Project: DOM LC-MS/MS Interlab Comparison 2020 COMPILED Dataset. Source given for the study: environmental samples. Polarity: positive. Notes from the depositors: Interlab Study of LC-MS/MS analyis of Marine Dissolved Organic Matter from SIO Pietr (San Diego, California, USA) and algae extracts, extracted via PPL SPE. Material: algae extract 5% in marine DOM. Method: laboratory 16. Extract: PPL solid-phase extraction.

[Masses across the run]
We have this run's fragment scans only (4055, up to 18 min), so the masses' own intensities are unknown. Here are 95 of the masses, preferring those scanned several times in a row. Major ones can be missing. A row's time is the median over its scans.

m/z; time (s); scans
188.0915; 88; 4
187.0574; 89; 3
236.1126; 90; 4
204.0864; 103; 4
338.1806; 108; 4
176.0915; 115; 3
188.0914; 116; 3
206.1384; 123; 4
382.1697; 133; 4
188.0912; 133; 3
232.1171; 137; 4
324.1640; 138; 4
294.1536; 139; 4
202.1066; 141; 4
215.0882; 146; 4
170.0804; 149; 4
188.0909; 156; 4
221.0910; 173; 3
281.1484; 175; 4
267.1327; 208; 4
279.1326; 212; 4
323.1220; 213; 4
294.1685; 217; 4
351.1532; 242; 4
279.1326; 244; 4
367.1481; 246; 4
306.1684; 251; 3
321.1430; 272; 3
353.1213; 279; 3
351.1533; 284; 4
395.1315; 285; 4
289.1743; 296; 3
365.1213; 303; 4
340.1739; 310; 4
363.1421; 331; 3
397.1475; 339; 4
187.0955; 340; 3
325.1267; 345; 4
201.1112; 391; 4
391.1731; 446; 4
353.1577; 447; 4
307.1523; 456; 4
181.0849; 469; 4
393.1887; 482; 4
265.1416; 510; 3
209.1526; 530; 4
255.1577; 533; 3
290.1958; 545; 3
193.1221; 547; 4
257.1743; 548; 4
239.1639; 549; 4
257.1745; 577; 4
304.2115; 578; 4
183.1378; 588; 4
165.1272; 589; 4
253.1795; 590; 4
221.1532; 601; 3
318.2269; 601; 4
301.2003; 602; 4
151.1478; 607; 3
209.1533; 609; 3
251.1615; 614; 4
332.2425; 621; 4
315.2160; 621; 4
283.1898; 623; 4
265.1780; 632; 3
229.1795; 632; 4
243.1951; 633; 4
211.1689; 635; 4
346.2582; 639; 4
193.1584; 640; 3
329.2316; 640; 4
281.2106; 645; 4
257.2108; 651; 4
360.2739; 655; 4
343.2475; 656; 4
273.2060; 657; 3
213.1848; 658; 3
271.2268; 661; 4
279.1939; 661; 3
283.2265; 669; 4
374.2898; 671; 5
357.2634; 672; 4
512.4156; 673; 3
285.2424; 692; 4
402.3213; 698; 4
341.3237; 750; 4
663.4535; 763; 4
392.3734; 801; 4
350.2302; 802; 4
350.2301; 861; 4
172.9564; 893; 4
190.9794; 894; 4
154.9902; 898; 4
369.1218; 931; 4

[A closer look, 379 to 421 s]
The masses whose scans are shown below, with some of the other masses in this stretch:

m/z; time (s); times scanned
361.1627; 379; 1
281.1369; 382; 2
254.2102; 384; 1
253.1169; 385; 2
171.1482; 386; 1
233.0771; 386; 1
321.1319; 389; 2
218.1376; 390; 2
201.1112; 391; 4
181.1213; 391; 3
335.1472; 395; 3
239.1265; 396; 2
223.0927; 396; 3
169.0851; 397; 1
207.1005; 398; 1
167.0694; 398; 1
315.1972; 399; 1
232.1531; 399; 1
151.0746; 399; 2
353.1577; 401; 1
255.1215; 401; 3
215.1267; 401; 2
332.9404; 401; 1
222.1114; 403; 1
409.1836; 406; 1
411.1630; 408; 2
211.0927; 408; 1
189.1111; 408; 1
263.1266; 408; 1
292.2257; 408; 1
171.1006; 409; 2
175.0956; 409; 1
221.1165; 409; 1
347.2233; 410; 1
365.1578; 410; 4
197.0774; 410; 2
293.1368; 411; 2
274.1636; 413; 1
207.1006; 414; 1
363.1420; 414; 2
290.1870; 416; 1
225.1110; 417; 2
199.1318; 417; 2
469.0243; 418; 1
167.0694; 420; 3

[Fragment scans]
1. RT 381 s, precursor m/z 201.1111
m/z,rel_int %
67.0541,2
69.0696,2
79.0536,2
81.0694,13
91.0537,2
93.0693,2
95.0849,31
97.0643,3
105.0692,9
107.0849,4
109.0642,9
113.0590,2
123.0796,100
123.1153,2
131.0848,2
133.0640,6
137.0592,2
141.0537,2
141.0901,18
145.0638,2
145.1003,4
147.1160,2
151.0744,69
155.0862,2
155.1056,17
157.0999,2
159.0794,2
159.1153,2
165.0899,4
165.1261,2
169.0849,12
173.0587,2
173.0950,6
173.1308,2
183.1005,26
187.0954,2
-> The ion is C10H17O4+. Confidence 0.92.
Assigned peaks: 183.1005 C10H15O3+ (H2O lost); 169.0849 C9H13O3+ (CH4O lost); 155.1056 C9H15O2+ (CH2O2 lost); 151.0744 C9H11O2+; 141.0901 C8H13O2+ (C2H4O2 lost); 133.0640 C9H9O+; 123.0796 C8H11O+ (C2H6O3 lost); 109.0642 C7H9O+ (C3H8O3 lost); 107.0849 C8H11+ (C2H6O4 lost); 105.0692 C8H9+; 95.0849 C7H11+ (C3H6O4 lost); 81.0694 C6H9+ (C4H8O4 lost)

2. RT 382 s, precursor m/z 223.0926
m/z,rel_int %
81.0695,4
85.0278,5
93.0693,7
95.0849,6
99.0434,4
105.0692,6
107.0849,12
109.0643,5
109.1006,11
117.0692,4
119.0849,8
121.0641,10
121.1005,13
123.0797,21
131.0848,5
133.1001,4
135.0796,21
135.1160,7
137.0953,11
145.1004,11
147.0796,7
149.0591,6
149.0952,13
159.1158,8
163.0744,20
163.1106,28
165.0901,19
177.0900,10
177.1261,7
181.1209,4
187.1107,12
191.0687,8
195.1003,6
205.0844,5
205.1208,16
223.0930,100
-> C10H16NaO4+; most likely C10H16O4 as [M+Na]+. No structure assigned. Confidence 0.86.
Assigned peaks: 223.0930 C10H16NaO4+ precursor; 165.0901 C10H13O2+; 163.0744 C10H11O2+; 149.0952 C10H13O+; 149.0591 C9H9O2+; 147.0796 C10H11O+; 137.0953 C9H13O+ (CH3NaO3 lost); 135.0796 C9H11O+; 131.0848 C10H11+; 123.0797 C8H11O+ (C2H5NaO3 lost); 121.1005 C9H13+ (CH3NaO4 lost); 121.0641 C8H9O+; 119.0849 C9H11+; 117.0692 C9H9+; 109.1006 C8H13+ (C2H3NaO4 lost); 109.0643 C7H9O+ (C3H7NaO3 lost); 107.0849 C8H11+ (C2H5NaO4 lost); 105.0692 C8H9+; 99.0434 C5H7O2+ (C5H9NaO2 lost); 95.0849 C7H11+ (C3H5NaO4 lost); 93.0693 C7H9+ (C3H7NaO4 lost); 85.0278 C4H5O2+ (C6H11NaO2 lost); 81.0695 C6H9+ (C4H7NaO4 lost)
Chance of each structure for C10H16O4 [M+Na]+: 9% Camphoric acid, CC1(C(=O)O)CCC(C(=O)O)C1(C)C; 91% something else

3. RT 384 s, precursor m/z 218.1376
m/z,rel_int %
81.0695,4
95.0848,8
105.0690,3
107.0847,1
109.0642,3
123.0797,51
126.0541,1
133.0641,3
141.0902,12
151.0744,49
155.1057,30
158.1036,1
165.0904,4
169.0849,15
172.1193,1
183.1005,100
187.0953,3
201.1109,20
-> C10H20NO4+; most likely C10H16O4 as [M+NH4]+. No structure assigned. Confidence 0.98.
Assigned peaks: 201.1109 C10H17O4+ (NH3 lost); 183.1005 C10H15O3+ (H2O + NH3 lost); 169.0849 C9H13O3+; 165.0904 C10H13O2+ (2 H2O + NH3 lost); 155.1057 C9H15O2+ (CH5NO2 lost); 151.0744 C9H11O2+; 141.0902 C8H13O2+ (C2H7NO2 lost); 123.0797 C8H11O+; 95.0848 C7H11+ (C3H9NO4 lost)
Chance of each structure for C10H16O4 [M+NH4]+: 8% methyl 5-(5-oxooxolan-2-yl)pentanoate, COC(=O)CCCCC1CCC(=O)O1; 7% methyl 4-[(3R,5R)-5-methyl-2-oxooxolan-3-yl]butanoate, COC(=O)CCCC1CC(C)OC1=O; 6% methyl 3-(2,2-dimethyl-5-oxooxolan-3-yl)propanoate, COC(=O)CCC1CC(=O)OC1(C)C; 79% something else

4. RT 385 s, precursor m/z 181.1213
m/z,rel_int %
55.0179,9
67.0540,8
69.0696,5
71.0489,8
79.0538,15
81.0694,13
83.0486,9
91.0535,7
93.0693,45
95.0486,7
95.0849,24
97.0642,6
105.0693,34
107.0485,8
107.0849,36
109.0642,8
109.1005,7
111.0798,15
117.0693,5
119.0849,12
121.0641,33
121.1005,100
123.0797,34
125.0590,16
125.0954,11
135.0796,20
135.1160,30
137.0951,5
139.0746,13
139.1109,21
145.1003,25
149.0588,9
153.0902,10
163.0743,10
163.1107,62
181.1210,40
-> The ion is C11H17O2+. Confidence 1.00.
Assigned peaks: 181.1210 C11H17O2+ precursor; 163.1107 C11H15O+ (H2O lost); 153.0902 C9H13O2+ (C2H4 lost); 145.1003 C11H13+ (2 H2O lost); 139.1109 C9H15O+ (C2H2O lost); 139.0746 C8H11O2+ (C3H6 lost); 137.0951 C9H13O+ (C2H4O lost); 135.1160 C10H15+ (CH2O2 lost); 135.0796 C9H11O+ (C2H6O lost); 125.0954 C8H13O+ (C3H4O lost); 125.0590 C7H9O2+ (C4H8 lost); 123.0797 C8H11O+ (C3H6O lost); 121.1005 C9H13+ (C2H4O2 lost); 121.0641 C8H9O+ (C3H8O lost); 119.0849 C9H11+ (C2H6O2 lost); 117.0693 C9H9+; 111.0798 C7H11O+ (C4H6O lost); 109.1005 C8H13+ (C3H4O2 lost); 109.0642 C7H9O+ (C4H8O lost); 107.0849 C8H11+ (C3H6O2 lost); 107.0485 C7H7O+ (C4H10O lost); 105.0693 C8H9+ (C3H8O2 lost); 97.0642 C6H9O+ (C5H8O lost); 95.0849 C7H11+ (C4H6O2 lost); 95.0486 C6H7O+ (C5H10O lost); 93.0693 C7H9+ (C4H8O2 lost); 91.0535 C7H7+ (C4H10O2 lost); 83.0486 C5H7O+ (C6H10O lost); 81.0694 C6H9+ (C5H8O2 lost); 79.0538 C6H7+ (C5H10O2 lost); 71.0489 C4H7O+ (C7H10O lost); 69.0696 C5H9+ (C6H8O2 lost); 67.0540 C5H7+ (C6H10O2 lost); 55.0179 C3H3O+ (C8H14O lost)

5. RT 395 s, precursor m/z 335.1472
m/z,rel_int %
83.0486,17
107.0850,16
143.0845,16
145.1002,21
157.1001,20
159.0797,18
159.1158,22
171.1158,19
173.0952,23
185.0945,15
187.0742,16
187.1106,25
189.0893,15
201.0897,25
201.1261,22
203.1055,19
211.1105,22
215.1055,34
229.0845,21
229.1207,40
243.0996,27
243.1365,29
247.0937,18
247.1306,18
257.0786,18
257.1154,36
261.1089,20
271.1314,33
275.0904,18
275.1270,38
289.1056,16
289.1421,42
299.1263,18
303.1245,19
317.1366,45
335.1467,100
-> The ion is C18H23O6+. Confidence 1.00.
Assigned peaks: 335.1467 C18H23O6+ precursor; 317.1366 C18H21O5+ (H2O lost); 299.1263 C18H19O4+ (2 H2O lost); 289.1421 C17H21O4+ (CH2O2 lost); 289.1056 C16H17O5+ (C2H6O lost); 275.1270 C16H19O4+ (C2H4O2 lost); 275.0904 C15H15O5+ (C3H8O lost); 271.1314 C17H19O3+ (CH2O2 + H2O lost); 257.1154 C16H17O3+ (C2H6O3 lost); 257.0786 C15H13O4+; 247.1306 C15H19O3+ (C3H4O3 lost); 243.1365 C16H19O2+ (C2H4O4 lost); 243.0996 C15H15O3+ (C3H8O3 lost); 229.1207 C15H17O2+ (C3H6O4 lost); 229.0845 C14H13O3+ (C4H10O3 lost); 215.1055 C14H15O2+ (C4H8O4 lost); 211.1105 C15H15O+ (C3H8O5 lost); 203.1055 C13H15O2+ (C5H8O4 lost); 201.1261 C14H17O+ (C4H6O5 lost); 201.0897 C13H13O2+ (C5H10O4 lost); 189.0893 C12H13O2+ (C6H10O4 lost); 187.1106 C13H15O+ (C5H8O5 lost); 187.0742 C12H11O2+ (C6H12O4 lost); 185.0945 C13H13O+ (C5H10O5 lost); 173.0952 C12H13O+ (C6H10O5 lost); 171.1158 C13H15+ (C5H8O6 lost); 159.1158 C12H15+ (C6H8O6 lost); 159.0797 C11H11O+ (C7H12O5 lost); 157.1001 C12H13+ (C6H10O6 lost); 145.1002 C11H13+ (C7H10O6 lost); 143.0845 C11H11+ (C7H12O6 lost); 107.0850 C8H11+; 83.0486 C5H7O+

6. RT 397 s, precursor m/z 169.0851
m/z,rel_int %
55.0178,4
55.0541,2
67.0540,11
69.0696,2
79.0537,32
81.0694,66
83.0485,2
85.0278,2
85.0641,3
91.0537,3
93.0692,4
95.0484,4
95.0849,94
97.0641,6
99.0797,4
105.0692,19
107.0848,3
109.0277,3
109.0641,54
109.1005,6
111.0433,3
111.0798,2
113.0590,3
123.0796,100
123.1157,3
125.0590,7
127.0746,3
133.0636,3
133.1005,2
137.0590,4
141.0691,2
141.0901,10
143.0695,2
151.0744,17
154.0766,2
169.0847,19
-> The ion is C9H13O3+. Confidence 1.00.
Assigned peaks: 169.0847 C9H13O3+ precursor; 151.0744 C9H11O2+ (H2O lost); 141.0901 C8H13O2+ (CO lost); 125.0590 C7H9O2+ (C2H4O lost); 123.0796 C8H11O+ (CH2O2 lost); 109.0641 C7H9O+ (C2H4O2 lost); 105.0692 C8H9+ (CH2O2 + H2O lost); 99.0797 C6H11O+ (C3H2O2 lost); 97.0641 C6H9O+ (C3H4O2 lost); 95.0849 C7H11+ (C2H2O3 lost); 95.0484 C6H7O+ (C3H6O2 lost); 81.0694 C6H9+ (C3H4O3 lost); 79.0537 C6H7+ (C3H6O3 lost); 67.0540 C5H7+ (C4H6O3 lost); 55.0178 C3H3O+ (C6H10O2 lost)

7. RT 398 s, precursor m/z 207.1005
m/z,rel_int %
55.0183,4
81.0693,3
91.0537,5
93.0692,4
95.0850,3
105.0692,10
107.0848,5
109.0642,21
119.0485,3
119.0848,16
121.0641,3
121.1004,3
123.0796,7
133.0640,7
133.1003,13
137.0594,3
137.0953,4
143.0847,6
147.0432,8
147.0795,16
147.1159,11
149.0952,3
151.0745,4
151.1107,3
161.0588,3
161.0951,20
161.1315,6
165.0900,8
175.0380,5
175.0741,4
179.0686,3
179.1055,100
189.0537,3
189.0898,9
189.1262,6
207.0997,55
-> The ion is C12H15O3+. Confidence 1.00.
Assigned peaks: 207.0997 C12H15O3+ precursor; 189.0898 C12H13O2+ (H2O lost); 179.1055 C11H15O2+ (CO lost); 175.0741 C11H11O2+ (CH4O lost); 165.0900 C10H13O2+ (C2H2O lost); 161.0951 C11H13O+ (CH2O2 lost); 151.0745 C9H11O2+ (C3H4O lost); 147.0795 C10H11O+ (C2H4O2 lost); 147.0432 C9H7O2+ (C3H8O lost); 143.0847 C11H11+ (CH2O2 + H2O lost); 137.0953 C9H13O+ (C3H2O2 lost); 133.1003 C10H13+ (C2H2O3 lost); 133.0640 C9H9O+ (C3H6O2 lost); 123.0796 C8H11O+ (C4H4O2 lost); 119.0848 C9H11+ (C3H4O3 lost); 109.0642 C7H9O+ (C5H6O2 lost); 107.0848 C8H11+ (C4H4O3 lost); 105.0692 C8H9+ (C4H6O3 lost); 91.0537 C7H7+ (C5H8O3 lost)

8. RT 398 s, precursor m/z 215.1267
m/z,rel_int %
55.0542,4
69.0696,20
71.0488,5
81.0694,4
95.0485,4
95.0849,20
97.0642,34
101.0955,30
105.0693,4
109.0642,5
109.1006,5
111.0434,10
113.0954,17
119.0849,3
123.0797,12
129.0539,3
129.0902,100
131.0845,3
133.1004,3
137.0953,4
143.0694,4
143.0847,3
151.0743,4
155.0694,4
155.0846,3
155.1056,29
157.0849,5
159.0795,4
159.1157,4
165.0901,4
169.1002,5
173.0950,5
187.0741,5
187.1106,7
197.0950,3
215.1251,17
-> The ion is C11H19O4+. Confidence 0.99.
Assigned peaks: 215.1251 C11H19O4+ precursor; 165.0901 C10H13O2+; 157.0849 C8H13O3+ (C3H6O lost); 155.1056 C9H15O2+ (C2H4O2 lost); 151.0743 C9H11O2+; 137.0953 C9H13O+ (C2H6O3 lost); 129.0902 C7H13O2+ (C4H6O2 lost); 123.0797 C8H11O+ (C3H8O3 lost); 113.0954 C7H13O+ (C4H6O3 lost); 111.0434 C6H7O2+ (C5H12O2 lost); 109.1006 C8H13+ (C3H6O4 lost); 109.0642 C7H9O+ (C4H10O3 lost); 101.0955 C6H13O+ (C5H6O3 lost); 97.0642 C6H9O+ (C5H10O3 lost); 95.0849 C7H11+ (C4H8O4 lost); 81.0694 C6H9+ (C5H10O4 lost); 71.0488 C4H7O+ (C7H12O3 lost); 69.0696 C5H9+ (C6H10O4 lost); 55.0542 C4H7+ (C7H12O4 lost)

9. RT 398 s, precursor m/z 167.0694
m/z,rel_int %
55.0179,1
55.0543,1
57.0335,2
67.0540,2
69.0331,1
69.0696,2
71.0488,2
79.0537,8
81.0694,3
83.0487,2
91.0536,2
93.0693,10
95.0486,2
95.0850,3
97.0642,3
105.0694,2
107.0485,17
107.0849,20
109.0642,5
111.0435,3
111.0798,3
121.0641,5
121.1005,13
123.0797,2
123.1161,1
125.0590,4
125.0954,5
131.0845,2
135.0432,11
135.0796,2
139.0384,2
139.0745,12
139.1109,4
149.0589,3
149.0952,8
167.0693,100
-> The ion is C9H11O3+. Confidence 1.00.
Assigned peaks: 167.0693 C9H11O3+ precursor; 149.0589 C9H9O2+ (H2O lost); 139.0745 C8H11O2+ (CO lost); 139.0384 C7H7O3+ (C2H4 lost); 135.0432 C8H7O2+ (CH4O lost); 125.0590 C7H9O2+ (C2H2O lost); 123.0797 C8H11O+ (CO2 lost); 121.0641 C8H9O+ (CH2O2 lost); 111.0798 C7H11O+ (C2O2 lost); 111.0435 C6H7O2+ (C3H4O lost); 109.0642 C7H9O+ (C2H2O2 lost); 107.0485 C7H7O+ (C2H4O2 lost); 105.0694 C8H9+ (CH2O3 lost); 97.0642 C6H9O+ (C3H2O2 lost); 95.0850 C7H11+ (C2O3 lost); 95.0486 C6H7O+ (C3H4O2 lost); 93.0693 C7H9+ (C2H2O3 lost); 91.0536 C7H7+ (C2H4O3 lost); 83.0487 C5H7O+ (C4H4O2 lost); 81.0694 C6H9+ (C3H2O3 lost); 79.0537 C6H7+ (C3H4O3 lost); 71.0488 C4H7O+ (C5H4O2 lost); 69.0696 C5H9+ (C4H2O3 lost); 69.0331 C4H5O+ (C5H6O2 lost); 67.0540 C5H7+ (C4H4O3 lost); 57.0335 C3H5O+ (C6H6O2 lost); 55.0543 C4H7+ (C5H4O3 lost); 55.0179 C3H3O+ (C6H8O2 lost)

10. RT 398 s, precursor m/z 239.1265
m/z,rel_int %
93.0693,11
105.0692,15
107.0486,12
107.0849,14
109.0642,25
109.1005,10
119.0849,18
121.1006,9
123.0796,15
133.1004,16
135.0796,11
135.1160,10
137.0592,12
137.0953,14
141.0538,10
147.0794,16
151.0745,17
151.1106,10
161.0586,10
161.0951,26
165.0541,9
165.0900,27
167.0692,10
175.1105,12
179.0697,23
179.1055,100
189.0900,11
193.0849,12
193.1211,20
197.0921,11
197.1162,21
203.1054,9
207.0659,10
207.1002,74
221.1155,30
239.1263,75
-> The ion is C13H19O4+. Confidence 1.00.
Assigned peaks: 239.1263 C13H19O4+ precursor; 221.1155 C13H17O3+ (H2O lost); 207.1002 C12H15O3+ (CH4O lost); 203.1054 C13H15O2+ (2 H2O lost); 197.1162 C11H17O3+ (C2H2O lost); 193.1211 C12H17O2+ (CH2O2 lost); 193.0849 C11H13O3+ (C2H6O lost); 189.0900 C12H13O2+; 179.1055 C11H15O2+ (C2H4O2 lost); 179.0697 C10H11O3+ (C3H8O lost); 175.1105 C12H15O+ (CH2O2 + H2O lost); 167.0692 C9H11O3+ (C4H8O lost); 165.0900 C10H13O2+ (C3H6O2 lost); 165.0541 C9H9O3+ (C4H10O lost); 161.0951 C11H13O+ (C2H6O3 lost); 161.0586 C10H9O2+; 151.1106 C10H15O+ (C3H4O3 lost); 151.0745 C9H11O2+ (C4H8O2 lost); 147.0794 C10H11O+ (C3H8O3 lost); 141.0538 C7H9O3+ (C6H10O lost); 137.0953 C9H13O+ (C4H6O3 lost); 137.0592 C8H9O2+ (C5H10O2 lost); 135.1160 C10H15+ (C3H4O4 lost); 135.0796 C9H11O+ (C4H8O3 lost); 133.1004 C10H13+ (C3H6O4 lost); 123.0796 C8H11O+ (C5H8O3 lost); 121.1006 C9H13+ (C4H6O4 lost); 119.0849 C9H11+ (C4H8O4 lost); 109.1005 C8H13+ (C5H6O4 lost); 109.0642 C7H9O+ (C6H10O3 lost); 107.0849 C8H11+ (C5H8O4 lost); 107.0486 C7H7O+ (C6H12O3 lost); 105.0692 C8H9+ (C5H10O4 lost); 93.0693 C7H9+ (C6H10O4 lost)

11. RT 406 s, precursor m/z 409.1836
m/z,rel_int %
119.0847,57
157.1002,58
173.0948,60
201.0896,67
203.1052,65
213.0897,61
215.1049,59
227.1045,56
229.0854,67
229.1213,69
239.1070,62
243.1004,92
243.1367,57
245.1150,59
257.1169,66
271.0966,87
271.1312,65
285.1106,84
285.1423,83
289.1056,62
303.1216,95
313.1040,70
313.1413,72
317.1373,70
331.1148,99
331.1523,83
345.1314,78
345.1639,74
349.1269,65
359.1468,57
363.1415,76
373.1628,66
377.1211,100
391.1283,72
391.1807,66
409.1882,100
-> C21H29O8+; most likely C21H28O8 as [M+H]+. No structure assigned. A better scan would help confirm this. Confidence 0.89.
Assigned peaks: 409.1882 C21H29O8+ precursor; 373.1628 C21H25O6+ (2 H2O lost); 363.1415 C19H23O7+ (C2H6O lost); 359.1468 C20H23O6+; 349.1269 C18H21O7+ (C3H8O lost); 345.1314 C19H21O6+; 331.1523 C19H23O5+ (C2H6O3 lost); 331.1148 C18H19O6+; 317.1373 C18H21O5+ (C3H8O3 lost); 313.1413 C19H21O4+; 303.1216 C17H19O5+ (C4H10O3 lost); 289.1056 C16H17O5+ (C5H12O3 lost); 271.1312 C17H19O3+ (C4H10O5 lost); 257.1169 C16H17O3+ (C5H12O5 lost); 245.1150 C15H17O3+ (C6H12O5 lost); 243.1367 C16H19O2+ (C5H10O6 lost); 243.1004 C15H15O3+ (C6H14O5 lost); 229.1213 C15H17O2+ (C6H12O6 lost); 229.0854 C14H13O3+ (C7H16O5 lost); 215.1049 C14H15O2+ (C7H14O6 lost); 213.0897 C14H13O2+ (C7H16O6 lost); 203.1052 C13H15O2+; 201.0896 C13H13O2+; 173.0948 C12H13O+; 157.1002 C12H13+; 119.0847 C9H11+

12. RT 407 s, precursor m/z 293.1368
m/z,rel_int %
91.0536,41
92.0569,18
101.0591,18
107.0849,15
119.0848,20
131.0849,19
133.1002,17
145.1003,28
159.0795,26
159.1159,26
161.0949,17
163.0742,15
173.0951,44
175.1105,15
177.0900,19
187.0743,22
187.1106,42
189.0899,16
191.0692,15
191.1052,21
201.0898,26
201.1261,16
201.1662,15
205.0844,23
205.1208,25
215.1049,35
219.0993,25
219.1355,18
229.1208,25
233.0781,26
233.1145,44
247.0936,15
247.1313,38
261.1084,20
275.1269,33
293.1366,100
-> The ion is C16H21O5+. Confidence 1.00.
Assigned peaks: 293.1366 C16H21O5+ precursor; 275.1269 C16H19O4+ (H2O lost); 247.1313 C15H19O3+ (CH2O2 lost); 229.1208 C15H17O2+ (CH2O2 + H2O lost); 215.1049 C14H15O2+ (C2H6O3 lost); 205.1208 C13H17O2+ (C3H4O3 lost); 205.0844 C12H13O3+ (C4H8O2 lost); 201.1261 C14H17O+ (C2H4O4 lost); 201.0898 C13H13O2+ (C3H8O3 lost); 191.1052 C12H15O2+ (C4H6O3 lost); 191.0692 C11H11O3+ (C5H10O2 lost); 189.0899 C12H13O2+ (C4H8O3 lost); 187.1106 C13H15O+ (C3H6O4 lost); 187.0743 C12H11O2+ (C4H10O3 lost); 177.0900 C11H13O2+ (C5H8O3 lost); 175.1105 C12H15O+ (C4H6O4 lost); 173.0951 C12H13O+ (C4H8O4 lost); 163.0742 C10H11O2+ (C6H10O3 lost); 161.0949 C11H13O+ (C5H8O4 lost); 159.1159 C12H15+ (C4H6O5 lost); 159.0795 C11H11O+ (C5H10O4 lost); 145.1003 C11H13+ (C5H8O5 lost); 133.1002 C10H13+ (C6H8O5 lost); 131.0849 C10H11+ (C6H10O5 lost); 119.0848 C9H11+ (C7H10O5 lost); 107.0849 C8H11+ (C8H10O5 lost); 101.0591 C5H9O2+ (C11H12O3 lost); 91.0536 C7H7+

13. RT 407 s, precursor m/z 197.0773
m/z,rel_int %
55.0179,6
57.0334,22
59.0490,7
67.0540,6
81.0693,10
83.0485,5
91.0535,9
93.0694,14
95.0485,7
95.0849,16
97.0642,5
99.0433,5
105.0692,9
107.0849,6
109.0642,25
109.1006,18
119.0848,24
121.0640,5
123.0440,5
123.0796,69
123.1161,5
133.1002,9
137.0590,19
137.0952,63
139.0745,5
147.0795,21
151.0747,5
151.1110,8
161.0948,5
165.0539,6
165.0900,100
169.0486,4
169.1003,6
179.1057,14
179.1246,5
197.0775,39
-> Ion formula probably C8H14NaO4+. A better scan would help confirm this.

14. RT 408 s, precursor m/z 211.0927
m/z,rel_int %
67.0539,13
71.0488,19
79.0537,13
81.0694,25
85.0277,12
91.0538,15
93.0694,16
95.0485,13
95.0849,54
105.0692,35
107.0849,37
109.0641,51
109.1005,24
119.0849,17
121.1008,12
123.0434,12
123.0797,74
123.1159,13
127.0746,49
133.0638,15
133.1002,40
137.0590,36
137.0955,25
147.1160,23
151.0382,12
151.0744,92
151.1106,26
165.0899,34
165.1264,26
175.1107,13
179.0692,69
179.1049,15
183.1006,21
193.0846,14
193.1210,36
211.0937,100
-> Ion formula probably C9H16NaO4+. A better scan would help confirm this. Confidence 0.83.
Assigned peaks: 211.0937 C9H16NaO4+ precursor; 151.0744 C9H11O2+; 137.0955 C9H13O+; 137.0590 C8H9O2+; 133.0638 C9H9O+; 127.0746 C7H11O2+ (C2H5NaO2 lost); 123.0797 C8H11O+; 123.0434 C7H7O2+; 119.0849 C9H11+; 109.1005 C8H13+ (CH3NaO4 lost); 109.0641 C7H9O+; 107.0849 C8H11+; 105.0692 C8H9+; 95.0849 C7H11+ (C2H5NaO4 lost); 95.0485 C6H7O+; 93.0694 C7H9+; 91.0538 C7H7+; 85.0277 C4H5O2+ (C5H11NaO2 lost); 81.0694 C6H9+ (C3H7NaO4 lost); 79.0537 C6H7+; 71.0488 C4H7O+ (C5H9NaO3 lost); 67.0539 C5H7+ (C4H9NaO4 lost)

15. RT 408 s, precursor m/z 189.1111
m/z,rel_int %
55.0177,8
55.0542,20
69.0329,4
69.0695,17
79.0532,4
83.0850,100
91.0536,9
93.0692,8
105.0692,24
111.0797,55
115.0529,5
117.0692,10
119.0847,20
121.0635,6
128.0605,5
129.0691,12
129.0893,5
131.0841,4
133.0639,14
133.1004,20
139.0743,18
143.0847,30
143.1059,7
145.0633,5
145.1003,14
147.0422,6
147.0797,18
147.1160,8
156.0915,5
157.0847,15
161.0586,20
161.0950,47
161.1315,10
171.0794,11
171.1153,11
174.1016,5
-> C9H17O4+; most likely C9H16O4 as [M+H]+. No structure assigned. Confidence 0.97.
Assigned peaks: 157.0847 C8H13O3+ (CH4O lost); 143.1059 C8H15O2+ (CH2O2 lost); 139.0743 C8H11O2+; 121.0635 C8H9O+; 117.0692 C9H9+; 111.0797 C7H11O+ (C2H6O3 lost); 105.0692 C8H9+; 93.0692 C7H9+; 91.0536 C7H7+; 83.0850 C6H11+ (C3H6O4 lost); 79.0532 C6H7+; 69.0695 C5H9+ (C4H8O4 lost); 69.0329 C4H5O+ (C5H12O3 lost); 55.0542 C4H7+ (C5H10O4 lost); 55.0177 C3H3O+ (C6H14O3 lost)
Chance of each structure for C9H16O4 [M+H]+: 8% Suberic acid monomethyl ester, COC(=O)CCCCCCC(=O)O; 4% Azelaic acid, O=C(O)CCCCCCCC(=O)O; 88% something else

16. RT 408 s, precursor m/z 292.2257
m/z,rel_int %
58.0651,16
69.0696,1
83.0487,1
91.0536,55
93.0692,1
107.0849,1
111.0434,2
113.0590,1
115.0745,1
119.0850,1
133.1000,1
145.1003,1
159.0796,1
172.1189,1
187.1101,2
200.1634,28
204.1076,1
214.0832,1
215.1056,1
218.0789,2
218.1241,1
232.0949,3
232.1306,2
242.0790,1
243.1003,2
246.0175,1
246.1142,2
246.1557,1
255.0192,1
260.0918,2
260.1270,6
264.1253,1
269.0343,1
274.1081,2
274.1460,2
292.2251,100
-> C18H30NO2+; most likely C18H30NO2 as [M]+. No structure assigned. Confidence 0.88.
Assigned peaks: 292.2251 C18H30NO2+ precursor; 200.1634 C11H22NO2+ (C7H8 lost); 91.0536 C7H7+; 58.0651 C3H8N+
Chance of each structure for C18H30NO2 [M]+: 13% C[N+](C)(CCCCCCCCC(=O)O)Cc1ccccc1 (in silico); 87% something else

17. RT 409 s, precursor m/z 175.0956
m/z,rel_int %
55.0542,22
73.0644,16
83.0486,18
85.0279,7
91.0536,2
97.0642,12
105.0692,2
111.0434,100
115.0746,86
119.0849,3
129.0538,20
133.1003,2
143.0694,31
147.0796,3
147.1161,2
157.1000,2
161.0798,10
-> [M+H]+ of C8H14O4; a weak lead is Dimethyl adipate, COC(=O)CCCCC(=O)OC or something close to it. Confidence 0.52.
Assigned peaks: 161.0798 C7H13O4+ (CH2 lost); 143.0694 C7H11O3+ (CH4O lost); 129.0538 C6H9O3+ (C2H6O lost); 115.0746 C6H11O2+ (C2H4O2 lost); 111.0434 C6H7O2+; 97.0642 C6H9O+ (C2H6O3 lost); 85.0279 C4H5O2+ (C4H10O2 lost); 83.0486 C5H7O+ (C3H8O3 lost); 73.0644 C4H9O+ (C4H6O3 lost); 55.0542 C4H7+ (C4H8O4 lost)
Chance of each structure for C8H14O4 [M+H]+: 44% Dimethyl adipate, COC(=O)CCCCC(=O)OC; 56% something else

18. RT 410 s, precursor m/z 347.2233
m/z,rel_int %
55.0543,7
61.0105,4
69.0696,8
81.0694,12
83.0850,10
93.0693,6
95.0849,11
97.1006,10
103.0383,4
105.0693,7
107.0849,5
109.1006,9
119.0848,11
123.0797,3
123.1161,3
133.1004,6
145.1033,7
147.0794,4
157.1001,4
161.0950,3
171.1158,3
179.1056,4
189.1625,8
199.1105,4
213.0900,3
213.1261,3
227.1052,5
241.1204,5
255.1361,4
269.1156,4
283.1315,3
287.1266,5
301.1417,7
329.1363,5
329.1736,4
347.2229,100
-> Fragments with one fitting formula: 171.1158 C13H15+, 157.1001 C12H13+, 133.1004 C10H13+, 123.1161 C9H15+, 119.0848 C9H11+, 109.1006 C8H13+, 107.0849 C8H11+, 105.0693 C8H9+, 103.0383 C4H7O3+, 97.1006 C7H13+, 95.0849 C7H11+, 93.0693 C7H9+, 83.0850 C6H11+, 81.0694 C6H9+, 69.0696 C5H9+, 55.0543 C4H7+. Candidate ion formulas, none certain: C21H31O4+ 0.13; C18H35O4S+ 0.09. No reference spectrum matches.

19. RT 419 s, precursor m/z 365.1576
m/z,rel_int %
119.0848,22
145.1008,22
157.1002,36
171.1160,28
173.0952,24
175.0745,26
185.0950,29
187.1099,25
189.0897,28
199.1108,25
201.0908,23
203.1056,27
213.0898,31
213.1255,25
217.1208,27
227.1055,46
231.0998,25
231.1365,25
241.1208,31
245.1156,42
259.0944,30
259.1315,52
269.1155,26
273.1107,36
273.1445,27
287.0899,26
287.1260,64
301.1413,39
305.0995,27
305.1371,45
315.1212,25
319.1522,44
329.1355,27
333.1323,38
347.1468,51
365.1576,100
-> C19H25O7+; most likely C19H24O7 as [M+H]+. No structure assigned. Confidence 0.87.
Assigned peaks: 365.1576 C19H25O7+ precursor; 347.1468 C19H23O6+ (H2O lost); 333.1323 C18H21O6+ (CH4O lost); 329.1355 C19H21O5+ (2 H2O lost); 319.1522 C18H23O5+ (CH2O2 lost); 315.1212 C18H19O5+; 305.1371 C17H21O5+ (C2H4O2 lost); 305.0995 C16H17O6+ (C3H8O lost); 301.1413 C18H21O4+ (CH2O2 + H2O lost); 287.1260 C17H19O4+ (C2H6O3 lost); 287.0899 C16H15O5+; 273.1107 C16H17O4+ (C3H8O3 lost); 269.1155 C17H17O3+; 259.1315 C16H19O3+ (C3H6O4 lost); 259.0944 C15H15O4+ (C4H10O3 lost); 245.1156 C15H17O3+ (C4H8O4 lost); 241.1208 C16H17O2+ (C3H8O5 lost); 231.1365 C15H19O2+ (C4H6O5 lost); 231.0998 C14H15O3+ (C5H10O4 lost); 227.1055 C15H15O2+ (C4H10O5 lost); 217.1208 C14H17O2+ (C5H8O5 lost); 213.1255 C15H17O+ (C4H8O6 lost); 213.0898 C14H13O2+ (C5H12O5 lost); 203.1056 C13H15O2+ (C6H10O5 lost); 201.0908 C13H13O2+ (C6H12O5 lost); 199.1108 C14H15O+ (C5H10O6 lost); 189.0897 C12H13O2+ (C7H12O5 lost); 185.0950 C13H13O+ (C6H12O6 lost); 175.0745 C11H11O2+ (C8H14O5 lost); 173.0952 C12H13O+ (C7H12O6 lost); 171.1160 C13H15+ (C6H10O7 lost); 157.1002 C12H13+; 145.1008 C11H13+; 119.0848 C9H11+

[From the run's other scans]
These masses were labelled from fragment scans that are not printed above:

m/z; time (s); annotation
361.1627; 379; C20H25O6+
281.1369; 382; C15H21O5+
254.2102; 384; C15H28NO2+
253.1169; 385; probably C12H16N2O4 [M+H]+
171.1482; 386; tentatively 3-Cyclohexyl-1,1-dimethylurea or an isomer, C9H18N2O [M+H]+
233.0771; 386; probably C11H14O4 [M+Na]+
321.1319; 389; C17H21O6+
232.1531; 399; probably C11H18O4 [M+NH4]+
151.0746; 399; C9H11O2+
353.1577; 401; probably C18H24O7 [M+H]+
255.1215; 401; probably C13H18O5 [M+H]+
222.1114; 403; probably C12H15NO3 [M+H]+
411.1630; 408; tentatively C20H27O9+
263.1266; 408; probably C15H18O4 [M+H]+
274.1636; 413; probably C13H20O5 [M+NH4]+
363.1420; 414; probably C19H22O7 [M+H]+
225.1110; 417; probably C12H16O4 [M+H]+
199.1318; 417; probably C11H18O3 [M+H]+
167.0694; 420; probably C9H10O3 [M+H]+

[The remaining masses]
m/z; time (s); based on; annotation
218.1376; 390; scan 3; probably C10H16O4 [M+NH4]+
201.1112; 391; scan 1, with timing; probably [M+H]+ of the molecule that gives 218.1376 (C10H16O4)
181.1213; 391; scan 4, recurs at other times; C11H17O2+ (perhaps background, or a peak's tail)
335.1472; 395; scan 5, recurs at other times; C18H23O6+ (perhaps background, or a peak's tail)
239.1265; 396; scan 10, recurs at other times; C13H19O4+ (perhaps background, or a peak's tail)
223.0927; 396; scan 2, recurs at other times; probably C10H16O4 [M+Na]+ (perhaps background, or a peak's tail)
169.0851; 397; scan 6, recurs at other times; C9H13O3+ (perhaps background, or a peak's tail)
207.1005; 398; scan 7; C12H15O3+
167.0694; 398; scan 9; C9H11O3+
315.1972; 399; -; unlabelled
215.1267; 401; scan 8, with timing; probably [M+H]+ of the molecule that gives 232.1531 (C11H18O4)
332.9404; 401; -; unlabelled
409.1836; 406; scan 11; probably C21H28O8 [M+H]+
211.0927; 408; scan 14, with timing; probably [M+Na]+ of the molecule that gives 189.1111 (C9H16O4)
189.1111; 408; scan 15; probably C9H16O4 [M+H]+
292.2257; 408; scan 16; probably C18H30NO2 [M]+
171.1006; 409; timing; probably [M+H-H2O]+ of the molecule that gives 189.1111 (C9H16O4)
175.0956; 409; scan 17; tentatively Dimethyl adipate or an isomer, C8H14O4 [M+H]+, usually a lab contaminant
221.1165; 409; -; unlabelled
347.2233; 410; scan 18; unlabelled
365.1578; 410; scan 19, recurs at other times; probably C19H24O7 [M+H]+ (perhaps background, or a peak's tail)
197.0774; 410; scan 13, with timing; probably [M+Na]+ of the molecule that gives 175.0956 (tentatively Dimethyl adipate or an isomer), usually a lab contaminant
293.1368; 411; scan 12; C16H21O5+
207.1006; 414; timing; probably [M+H-H2O]+ of the molecule that gives 225.1110 (C12H16O4)
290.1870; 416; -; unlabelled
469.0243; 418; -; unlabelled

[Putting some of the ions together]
- At 390 s, 2 masses probably come from one molecule, C10H16O4: 218.1376 [M+NH4]+ and 201.1112 [M+H]+.
- At 399 s, 2 masses probably come from one molecule, C11H18O4: 232.1531 [M+NH4]+ and 215.1267 [M+H]+.
- At 408 s, 3 masses probably come from one molecule, C9H16O4: 189.1111 [M+H]+, 211.0927 [M+Na]+ and 171.1006 [M+H-H2O]+.
- At 409 s, 2 masses probably come from one molecule, tentatively Dimethyl adipate or an isomer (C8H14O4), usually a lab contaminant: 175.0956 [M+H]+ and 197.0774 [M+Na]+.
- At 417 s, 2 masses probably come from one molecule, C12H16O4: 225.1110 [M+H]+ and 207.1006 [M+H-H2O]+.